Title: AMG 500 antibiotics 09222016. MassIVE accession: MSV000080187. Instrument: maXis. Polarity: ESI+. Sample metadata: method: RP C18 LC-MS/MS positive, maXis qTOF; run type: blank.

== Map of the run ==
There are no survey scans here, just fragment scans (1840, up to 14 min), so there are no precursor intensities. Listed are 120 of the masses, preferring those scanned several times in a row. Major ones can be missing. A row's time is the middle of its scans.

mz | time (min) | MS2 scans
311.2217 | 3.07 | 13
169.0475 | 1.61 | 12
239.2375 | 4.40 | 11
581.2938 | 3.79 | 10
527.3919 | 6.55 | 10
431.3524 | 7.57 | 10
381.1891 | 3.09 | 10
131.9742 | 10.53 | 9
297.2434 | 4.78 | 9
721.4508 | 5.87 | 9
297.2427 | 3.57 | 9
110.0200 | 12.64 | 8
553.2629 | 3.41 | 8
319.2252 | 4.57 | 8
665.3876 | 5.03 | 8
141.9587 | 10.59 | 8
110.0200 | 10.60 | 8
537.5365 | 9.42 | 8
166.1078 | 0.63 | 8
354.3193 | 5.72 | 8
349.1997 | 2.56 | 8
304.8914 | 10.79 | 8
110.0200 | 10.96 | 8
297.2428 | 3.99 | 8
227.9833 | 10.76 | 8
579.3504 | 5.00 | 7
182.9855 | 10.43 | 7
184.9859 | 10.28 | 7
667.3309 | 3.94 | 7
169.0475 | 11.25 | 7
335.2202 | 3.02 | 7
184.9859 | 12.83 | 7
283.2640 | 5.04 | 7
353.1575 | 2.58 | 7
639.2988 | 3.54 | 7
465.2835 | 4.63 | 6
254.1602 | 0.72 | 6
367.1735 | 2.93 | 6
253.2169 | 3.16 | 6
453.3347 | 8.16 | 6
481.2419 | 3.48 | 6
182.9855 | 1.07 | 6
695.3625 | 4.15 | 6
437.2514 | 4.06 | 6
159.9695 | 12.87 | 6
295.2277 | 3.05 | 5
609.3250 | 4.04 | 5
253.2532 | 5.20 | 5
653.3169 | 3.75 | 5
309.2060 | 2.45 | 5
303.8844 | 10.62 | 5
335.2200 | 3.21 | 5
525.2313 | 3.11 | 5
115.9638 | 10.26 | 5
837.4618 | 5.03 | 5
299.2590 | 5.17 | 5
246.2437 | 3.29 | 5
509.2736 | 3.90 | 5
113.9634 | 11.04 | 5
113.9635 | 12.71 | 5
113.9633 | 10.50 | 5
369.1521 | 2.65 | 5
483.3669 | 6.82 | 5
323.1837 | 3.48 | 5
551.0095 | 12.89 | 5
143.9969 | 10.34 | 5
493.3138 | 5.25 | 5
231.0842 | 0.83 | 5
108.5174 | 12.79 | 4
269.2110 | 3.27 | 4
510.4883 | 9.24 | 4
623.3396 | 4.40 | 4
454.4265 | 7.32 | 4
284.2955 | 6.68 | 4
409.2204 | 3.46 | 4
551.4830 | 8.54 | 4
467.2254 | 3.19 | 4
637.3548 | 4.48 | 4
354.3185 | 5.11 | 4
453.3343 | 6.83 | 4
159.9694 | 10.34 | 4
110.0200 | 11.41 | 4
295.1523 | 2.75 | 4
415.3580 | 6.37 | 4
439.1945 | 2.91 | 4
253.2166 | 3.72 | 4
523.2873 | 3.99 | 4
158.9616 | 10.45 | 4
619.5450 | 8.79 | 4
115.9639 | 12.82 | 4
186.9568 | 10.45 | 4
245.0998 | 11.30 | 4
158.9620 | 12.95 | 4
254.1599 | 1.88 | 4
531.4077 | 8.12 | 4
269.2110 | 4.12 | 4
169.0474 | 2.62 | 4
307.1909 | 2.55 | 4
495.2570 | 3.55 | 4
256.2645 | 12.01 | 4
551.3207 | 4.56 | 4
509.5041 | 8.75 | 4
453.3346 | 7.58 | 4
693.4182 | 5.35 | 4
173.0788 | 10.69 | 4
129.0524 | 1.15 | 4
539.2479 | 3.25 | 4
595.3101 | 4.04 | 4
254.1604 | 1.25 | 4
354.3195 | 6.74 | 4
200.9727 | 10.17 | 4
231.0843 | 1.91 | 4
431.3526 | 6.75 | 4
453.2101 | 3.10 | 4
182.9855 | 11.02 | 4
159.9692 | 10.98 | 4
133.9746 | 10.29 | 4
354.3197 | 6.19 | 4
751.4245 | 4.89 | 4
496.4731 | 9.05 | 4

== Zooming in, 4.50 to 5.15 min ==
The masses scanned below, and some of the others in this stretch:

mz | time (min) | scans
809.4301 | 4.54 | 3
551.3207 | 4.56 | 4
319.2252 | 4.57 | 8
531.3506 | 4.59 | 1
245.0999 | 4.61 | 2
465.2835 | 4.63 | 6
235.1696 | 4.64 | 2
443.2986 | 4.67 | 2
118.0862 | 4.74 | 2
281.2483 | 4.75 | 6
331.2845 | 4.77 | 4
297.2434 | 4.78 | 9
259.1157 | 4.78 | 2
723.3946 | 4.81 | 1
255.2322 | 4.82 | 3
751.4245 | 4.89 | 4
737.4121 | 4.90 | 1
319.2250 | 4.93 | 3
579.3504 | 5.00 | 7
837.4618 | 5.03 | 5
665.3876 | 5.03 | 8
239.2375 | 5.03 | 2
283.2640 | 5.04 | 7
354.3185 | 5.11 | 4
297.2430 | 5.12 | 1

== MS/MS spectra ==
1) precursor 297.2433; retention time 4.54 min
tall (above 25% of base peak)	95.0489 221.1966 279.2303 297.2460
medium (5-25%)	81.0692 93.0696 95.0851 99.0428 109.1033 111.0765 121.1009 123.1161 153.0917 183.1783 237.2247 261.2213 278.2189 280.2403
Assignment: The ion is C18H33O3+.
Peak assignments: 279.2303 = C18H31O2+ | 261.2213 = C18H29O+ | 153.0917 = C9H13O2+ | 123.1161 = C9H15+ | 121.1009 = C9H13+ | 95.0851 = C7H11+ | 95.0489 = C6H7O+ | 93.0696 = C7H9+ | 81.0692 = C6H9+

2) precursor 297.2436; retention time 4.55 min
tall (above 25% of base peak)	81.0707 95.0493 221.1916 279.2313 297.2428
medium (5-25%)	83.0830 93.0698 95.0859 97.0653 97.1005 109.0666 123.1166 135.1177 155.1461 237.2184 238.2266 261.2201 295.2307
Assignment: The ion is C18H33O3+.
Peak assignments: 297.2428 = C18H33O3+ (precursor) | 279.2313 = C18H31O2+ | 261.2201 = C18H29O+ | 135.1177 = C10H15+ | 123.1166 = C9H15+ | 97.1005 = C7H13+ | 97.0653 = C6H9O+ | 95.0859 = C7H11+ | 95.0493 = C6H7O+ | 93.0698 = C7H9+ | 81.0707 = C6H9+

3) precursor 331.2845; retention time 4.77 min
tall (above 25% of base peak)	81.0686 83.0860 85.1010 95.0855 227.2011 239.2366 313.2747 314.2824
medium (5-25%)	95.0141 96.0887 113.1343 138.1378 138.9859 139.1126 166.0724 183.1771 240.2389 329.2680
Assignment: The ion is C19H39O4+.
Peak assignments: 313.2747 = C19H37O3+ | 239.2366 = C16H31O+ | 227.2011 = C14H27O2+ | 139.1126 = C9H15O+ | 95.0855 = C7H11+ | 85.1010 = C6H13+ | 83.0860 = C6H11+

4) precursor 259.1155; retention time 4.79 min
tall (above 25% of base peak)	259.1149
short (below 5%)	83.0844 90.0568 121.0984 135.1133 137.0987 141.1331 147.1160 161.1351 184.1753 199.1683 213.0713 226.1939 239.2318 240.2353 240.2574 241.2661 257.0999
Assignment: Precursor loses C6H8O6 to 83.0844. Small ions: 147.1160 C11H15+, 83.0844 C6H11+.

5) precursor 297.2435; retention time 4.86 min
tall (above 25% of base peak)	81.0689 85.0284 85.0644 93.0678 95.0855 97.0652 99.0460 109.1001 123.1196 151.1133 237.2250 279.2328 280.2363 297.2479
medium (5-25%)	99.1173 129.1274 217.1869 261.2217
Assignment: Precursor loses H2O to 279.2328, 2 H2O to 261.2217. Small ions: 99.1173 C7H15+, 97.0652 C6H9O+, 95.0855 C7H11+, 85.0284 C4H5O2+.

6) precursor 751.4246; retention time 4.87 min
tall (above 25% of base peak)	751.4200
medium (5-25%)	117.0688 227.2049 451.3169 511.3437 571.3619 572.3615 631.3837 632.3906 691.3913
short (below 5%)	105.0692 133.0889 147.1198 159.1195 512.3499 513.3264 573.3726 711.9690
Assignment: Tentative composition C40H63O13+.
Peak assignments: 751.4200 = C40H63O13+ (precursor) | 632.3906 = C36H56O9+• | 631.3837 = C36H55O9+ | 571.3619 = C34H51O7+ | 513.3264 = C24H49O11+ | 511.3437 = C32H47O5+ | 117.0688 = C9H9+ | 105.0692 = C8H9+

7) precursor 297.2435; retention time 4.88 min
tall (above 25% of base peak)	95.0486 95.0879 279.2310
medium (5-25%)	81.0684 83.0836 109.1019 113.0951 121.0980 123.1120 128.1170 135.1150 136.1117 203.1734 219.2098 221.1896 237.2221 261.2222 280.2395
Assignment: The ion is C18H33O3+.
Peak assignments: 279.2310 = C18H31O2+ | 261.2222 = C18H29O+ | 237.2221 = C16H29O+ | 221.1896 = C15H25O+ | 219.2098 = C16H27+ | 113.0951 = C7H13O+ | 109.1019 = C8H13+ | 95.0486 = C6H7O+

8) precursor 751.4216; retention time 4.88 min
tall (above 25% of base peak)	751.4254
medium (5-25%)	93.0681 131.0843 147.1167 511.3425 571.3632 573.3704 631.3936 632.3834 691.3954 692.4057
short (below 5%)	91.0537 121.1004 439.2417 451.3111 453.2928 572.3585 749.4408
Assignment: Tentative composition C40H63O13+. This scan alone may not settle the call.

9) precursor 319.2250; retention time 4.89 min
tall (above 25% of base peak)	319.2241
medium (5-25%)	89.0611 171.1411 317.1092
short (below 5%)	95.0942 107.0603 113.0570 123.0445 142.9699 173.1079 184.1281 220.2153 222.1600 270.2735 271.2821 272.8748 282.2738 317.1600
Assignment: The ion is C18H32NaO3+. This ion alone may not settle the call.

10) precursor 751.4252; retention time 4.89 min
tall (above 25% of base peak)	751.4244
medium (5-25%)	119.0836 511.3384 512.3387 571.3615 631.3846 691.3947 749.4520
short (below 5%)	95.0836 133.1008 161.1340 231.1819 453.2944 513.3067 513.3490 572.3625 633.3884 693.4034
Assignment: Tentative composition C38H64NaO13+.
Peak assignments: 751.4244 = C38H64NaO13+ (precursor) | 571.3615 = C32H52NaO7+ | 513.3067 = C27H45O9+ | 511.3384 = C30H48NaO5+ | 453.2944 = C27H42NaO4+ | 133.1008 = C10H13+

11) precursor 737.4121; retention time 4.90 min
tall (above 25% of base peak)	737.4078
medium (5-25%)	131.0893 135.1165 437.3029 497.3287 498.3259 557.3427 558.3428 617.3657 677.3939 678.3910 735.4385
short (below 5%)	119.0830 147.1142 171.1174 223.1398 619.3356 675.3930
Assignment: Tentative composition C39H61O13+.

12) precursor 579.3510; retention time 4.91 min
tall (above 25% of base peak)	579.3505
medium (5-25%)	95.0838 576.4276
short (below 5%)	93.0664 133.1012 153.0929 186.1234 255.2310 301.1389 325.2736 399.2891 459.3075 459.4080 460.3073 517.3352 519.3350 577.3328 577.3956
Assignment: Precursor loses C6H12O6 to 399.2891. Small ions: 133.1012 C10H13+.

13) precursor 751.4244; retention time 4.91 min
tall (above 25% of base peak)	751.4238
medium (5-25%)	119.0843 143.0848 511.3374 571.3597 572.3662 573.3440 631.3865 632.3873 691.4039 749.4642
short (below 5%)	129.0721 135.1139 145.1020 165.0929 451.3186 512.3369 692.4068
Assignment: Tentative composition C40H63O13+. This scan alone may not settle the call.

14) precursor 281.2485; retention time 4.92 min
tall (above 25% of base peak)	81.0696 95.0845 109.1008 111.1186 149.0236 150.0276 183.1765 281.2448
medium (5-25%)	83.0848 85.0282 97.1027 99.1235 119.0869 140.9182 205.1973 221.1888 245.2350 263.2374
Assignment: Precursor loses H2O to 263.2374. Small ions: 109.1008 C8H13+, 85.0282 C4H5O2+, 83.0848 C6H11+, 81.0696 C6H9+.

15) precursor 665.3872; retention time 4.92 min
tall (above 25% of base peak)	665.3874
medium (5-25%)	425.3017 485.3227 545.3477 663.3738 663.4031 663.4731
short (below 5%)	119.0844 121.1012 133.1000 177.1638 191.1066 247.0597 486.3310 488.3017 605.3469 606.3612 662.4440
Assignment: Tentative composition C36H57O11+. This scan alone may not settle the call.

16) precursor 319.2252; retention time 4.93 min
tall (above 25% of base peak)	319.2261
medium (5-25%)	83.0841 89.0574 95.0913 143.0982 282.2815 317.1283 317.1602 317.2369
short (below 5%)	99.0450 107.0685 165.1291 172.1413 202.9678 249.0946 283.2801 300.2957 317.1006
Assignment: The ion is C18H32NaO3+. This ion alone may not settle the call.

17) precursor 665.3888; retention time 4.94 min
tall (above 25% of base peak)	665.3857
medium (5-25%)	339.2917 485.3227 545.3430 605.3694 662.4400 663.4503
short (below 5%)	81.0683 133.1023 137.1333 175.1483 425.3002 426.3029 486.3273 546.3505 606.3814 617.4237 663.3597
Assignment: Tentative composition C36H57O11+. This scan alone may not settle the call.

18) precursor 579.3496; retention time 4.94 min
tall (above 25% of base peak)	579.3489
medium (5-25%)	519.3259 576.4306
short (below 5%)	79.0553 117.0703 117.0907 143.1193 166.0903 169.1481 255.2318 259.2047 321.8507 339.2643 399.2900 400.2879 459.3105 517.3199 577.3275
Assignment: Precursor loses C2H4O2 to 519.3259. Small ions: 117.0703 C9H9+.

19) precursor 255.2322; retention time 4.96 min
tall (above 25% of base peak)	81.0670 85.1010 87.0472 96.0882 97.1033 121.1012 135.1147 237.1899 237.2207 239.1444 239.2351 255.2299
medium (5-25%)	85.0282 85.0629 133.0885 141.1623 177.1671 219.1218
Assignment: The ion is C16H31O2+. Much of the strong signal is not assigned to this ion.

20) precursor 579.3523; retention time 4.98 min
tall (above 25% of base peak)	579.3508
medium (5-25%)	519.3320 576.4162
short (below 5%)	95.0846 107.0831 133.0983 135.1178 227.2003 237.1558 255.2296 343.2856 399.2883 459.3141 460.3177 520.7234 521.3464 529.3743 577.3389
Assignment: Tentative composition C32H51O9+.

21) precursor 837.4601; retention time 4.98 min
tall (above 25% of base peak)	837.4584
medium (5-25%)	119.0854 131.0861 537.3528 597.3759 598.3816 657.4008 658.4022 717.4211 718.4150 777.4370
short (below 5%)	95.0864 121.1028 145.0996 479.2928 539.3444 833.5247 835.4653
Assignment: Tentative composition C42H70NaO15+.
Peak assignments: 837.4584 = C42H70NaO15+ (precursor) | 777.4370 = C40H66NaO13+ | 657.4008 = C36H58NaO9+ | 597.3759 = C34H54NaO7+ | 539.3444 = C26H51O11+ | 537.3528 = C32H50NaO5+ | 131.0861 = C10H11+ | 119.0854 = C9H11+ | 95.0864 = C7H11+

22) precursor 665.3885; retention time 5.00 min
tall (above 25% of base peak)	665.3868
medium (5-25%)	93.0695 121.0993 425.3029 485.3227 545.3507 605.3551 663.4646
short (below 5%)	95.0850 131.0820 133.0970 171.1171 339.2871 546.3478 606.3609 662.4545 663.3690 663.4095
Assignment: Tentative composition C36H57O11+.

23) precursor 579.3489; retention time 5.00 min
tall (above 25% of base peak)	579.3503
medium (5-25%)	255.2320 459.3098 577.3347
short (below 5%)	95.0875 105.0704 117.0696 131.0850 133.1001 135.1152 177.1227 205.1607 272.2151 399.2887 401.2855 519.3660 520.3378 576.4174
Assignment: Small ions: 131.0850 C10H11+, 117.0696 C9H9+, 105.0704 C8H9+.

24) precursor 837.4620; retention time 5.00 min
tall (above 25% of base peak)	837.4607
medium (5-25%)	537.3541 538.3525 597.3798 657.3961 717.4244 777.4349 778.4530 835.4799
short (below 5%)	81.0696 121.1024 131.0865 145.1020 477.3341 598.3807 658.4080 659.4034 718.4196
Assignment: Precursor loses C6H12O6 to 657.3961. Small ions: 145.1020 C11H13+, 131.0865 C10H11+, 81.0696 C6H9+.

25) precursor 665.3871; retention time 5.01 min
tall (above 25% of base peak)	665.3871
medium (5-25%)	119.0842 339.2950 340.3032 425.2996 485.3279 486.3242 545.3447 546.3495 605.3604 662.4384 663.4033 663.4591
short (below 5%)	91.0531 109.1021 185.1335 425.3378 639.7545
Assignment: Tentative composition C36H57O11+. This scan alone may not settle the call.

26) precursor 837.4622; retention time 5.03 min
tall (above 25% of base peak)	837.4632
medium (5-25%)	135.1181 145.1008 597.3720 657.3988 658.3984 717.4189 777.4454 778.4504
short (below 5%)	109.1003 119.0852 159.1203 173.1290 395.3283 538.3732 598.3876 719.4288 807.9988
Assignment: Precursor loses C6H12O6 to 657.3988. Small ions: 145.1008 C11H13+, 119.0852 C9H11+, 109.1003 C8H13+.

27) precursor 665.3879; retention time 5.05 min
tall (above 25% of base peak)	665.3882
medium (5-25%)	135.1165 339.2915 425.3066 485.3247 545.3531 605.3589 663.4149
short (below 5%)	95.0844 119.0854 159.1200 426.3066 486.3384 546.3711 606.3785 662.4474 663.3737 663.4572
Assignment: Tentative composition C36H57O11+.

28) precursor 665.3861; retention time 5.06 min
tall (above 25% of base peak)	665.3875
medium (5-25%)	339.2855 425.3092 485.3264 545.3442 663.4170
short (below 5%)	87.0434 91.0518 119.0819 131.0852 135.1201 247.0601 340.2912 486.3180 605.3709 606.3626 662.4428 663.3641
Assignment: Tentative composition C36H57O11+. This scan alone may not settle the call.

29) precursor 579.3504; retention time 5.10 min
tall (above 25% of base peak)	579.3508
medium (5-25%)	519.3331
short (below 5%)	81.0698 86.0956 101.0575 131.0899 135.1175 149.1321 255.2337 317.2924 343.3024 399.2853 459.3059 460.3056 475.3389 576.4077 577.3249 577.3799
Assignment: Precursor loses C6H12O6 to 399.2853. Small ions: 149.1321 C11H17+, 135.1175 C10H15+, 86.0956 C5H12N+, 81.0698 C6H9+.

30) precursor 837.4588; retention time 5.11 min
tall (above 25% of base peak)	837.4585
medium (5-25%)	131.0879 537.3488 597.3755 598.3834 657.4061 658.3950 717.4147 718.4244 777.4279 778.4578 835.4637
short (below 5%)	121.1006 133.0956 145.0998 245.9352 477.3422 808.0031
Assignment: Small ions: 121.1006 C9H13+.

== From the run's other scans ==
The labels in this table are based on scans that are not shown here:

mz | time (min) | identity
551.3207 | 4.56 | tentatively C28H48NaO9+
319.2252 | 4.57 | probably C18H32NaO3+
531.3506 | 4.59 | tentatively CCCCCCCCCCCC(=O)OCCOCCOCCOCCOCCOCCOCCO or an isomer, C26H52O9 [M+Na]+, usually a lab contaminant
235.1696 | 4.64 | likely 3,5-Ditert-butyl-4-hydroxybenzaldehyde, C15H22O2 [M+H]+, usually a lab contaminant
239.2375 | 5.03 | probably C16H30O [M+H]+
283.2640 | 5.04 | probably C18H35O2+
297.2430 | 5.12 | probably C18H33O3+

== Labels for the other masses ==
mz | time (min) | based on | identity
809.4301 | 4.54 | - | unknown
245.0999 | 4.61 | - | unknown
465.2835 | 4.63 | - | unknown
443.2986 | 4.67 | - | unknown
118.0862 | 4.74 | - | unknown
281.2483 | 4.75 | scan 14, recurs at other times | unknown (perhaps background, or a peak's tail)
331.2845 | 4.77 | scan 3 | C19H39O4+
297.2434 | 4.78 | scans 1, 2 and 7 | C18H33O3+
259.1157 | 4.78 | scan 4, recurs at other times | unknown (perhaps background, or a peak's tail)
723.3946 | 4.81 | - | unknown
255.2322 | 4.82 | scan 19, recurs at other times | probably C16H31O2+ (the spectrum may be mixed) (perhaps background, or a peak's tail)
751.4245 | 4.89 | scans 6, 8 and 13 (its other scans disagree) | tentatively C40H63O13+
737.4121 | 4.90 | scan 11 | tentatively C39H61O13+
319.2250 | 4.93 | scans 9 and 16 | probably C18H32NaO3+
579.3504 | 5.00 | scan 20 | tentatively C32H51O9+
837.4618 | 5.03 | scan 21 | tentatively C42H70NaO15+
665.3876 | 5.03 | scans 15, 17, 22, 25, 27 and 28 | tentatively C36H57O11+
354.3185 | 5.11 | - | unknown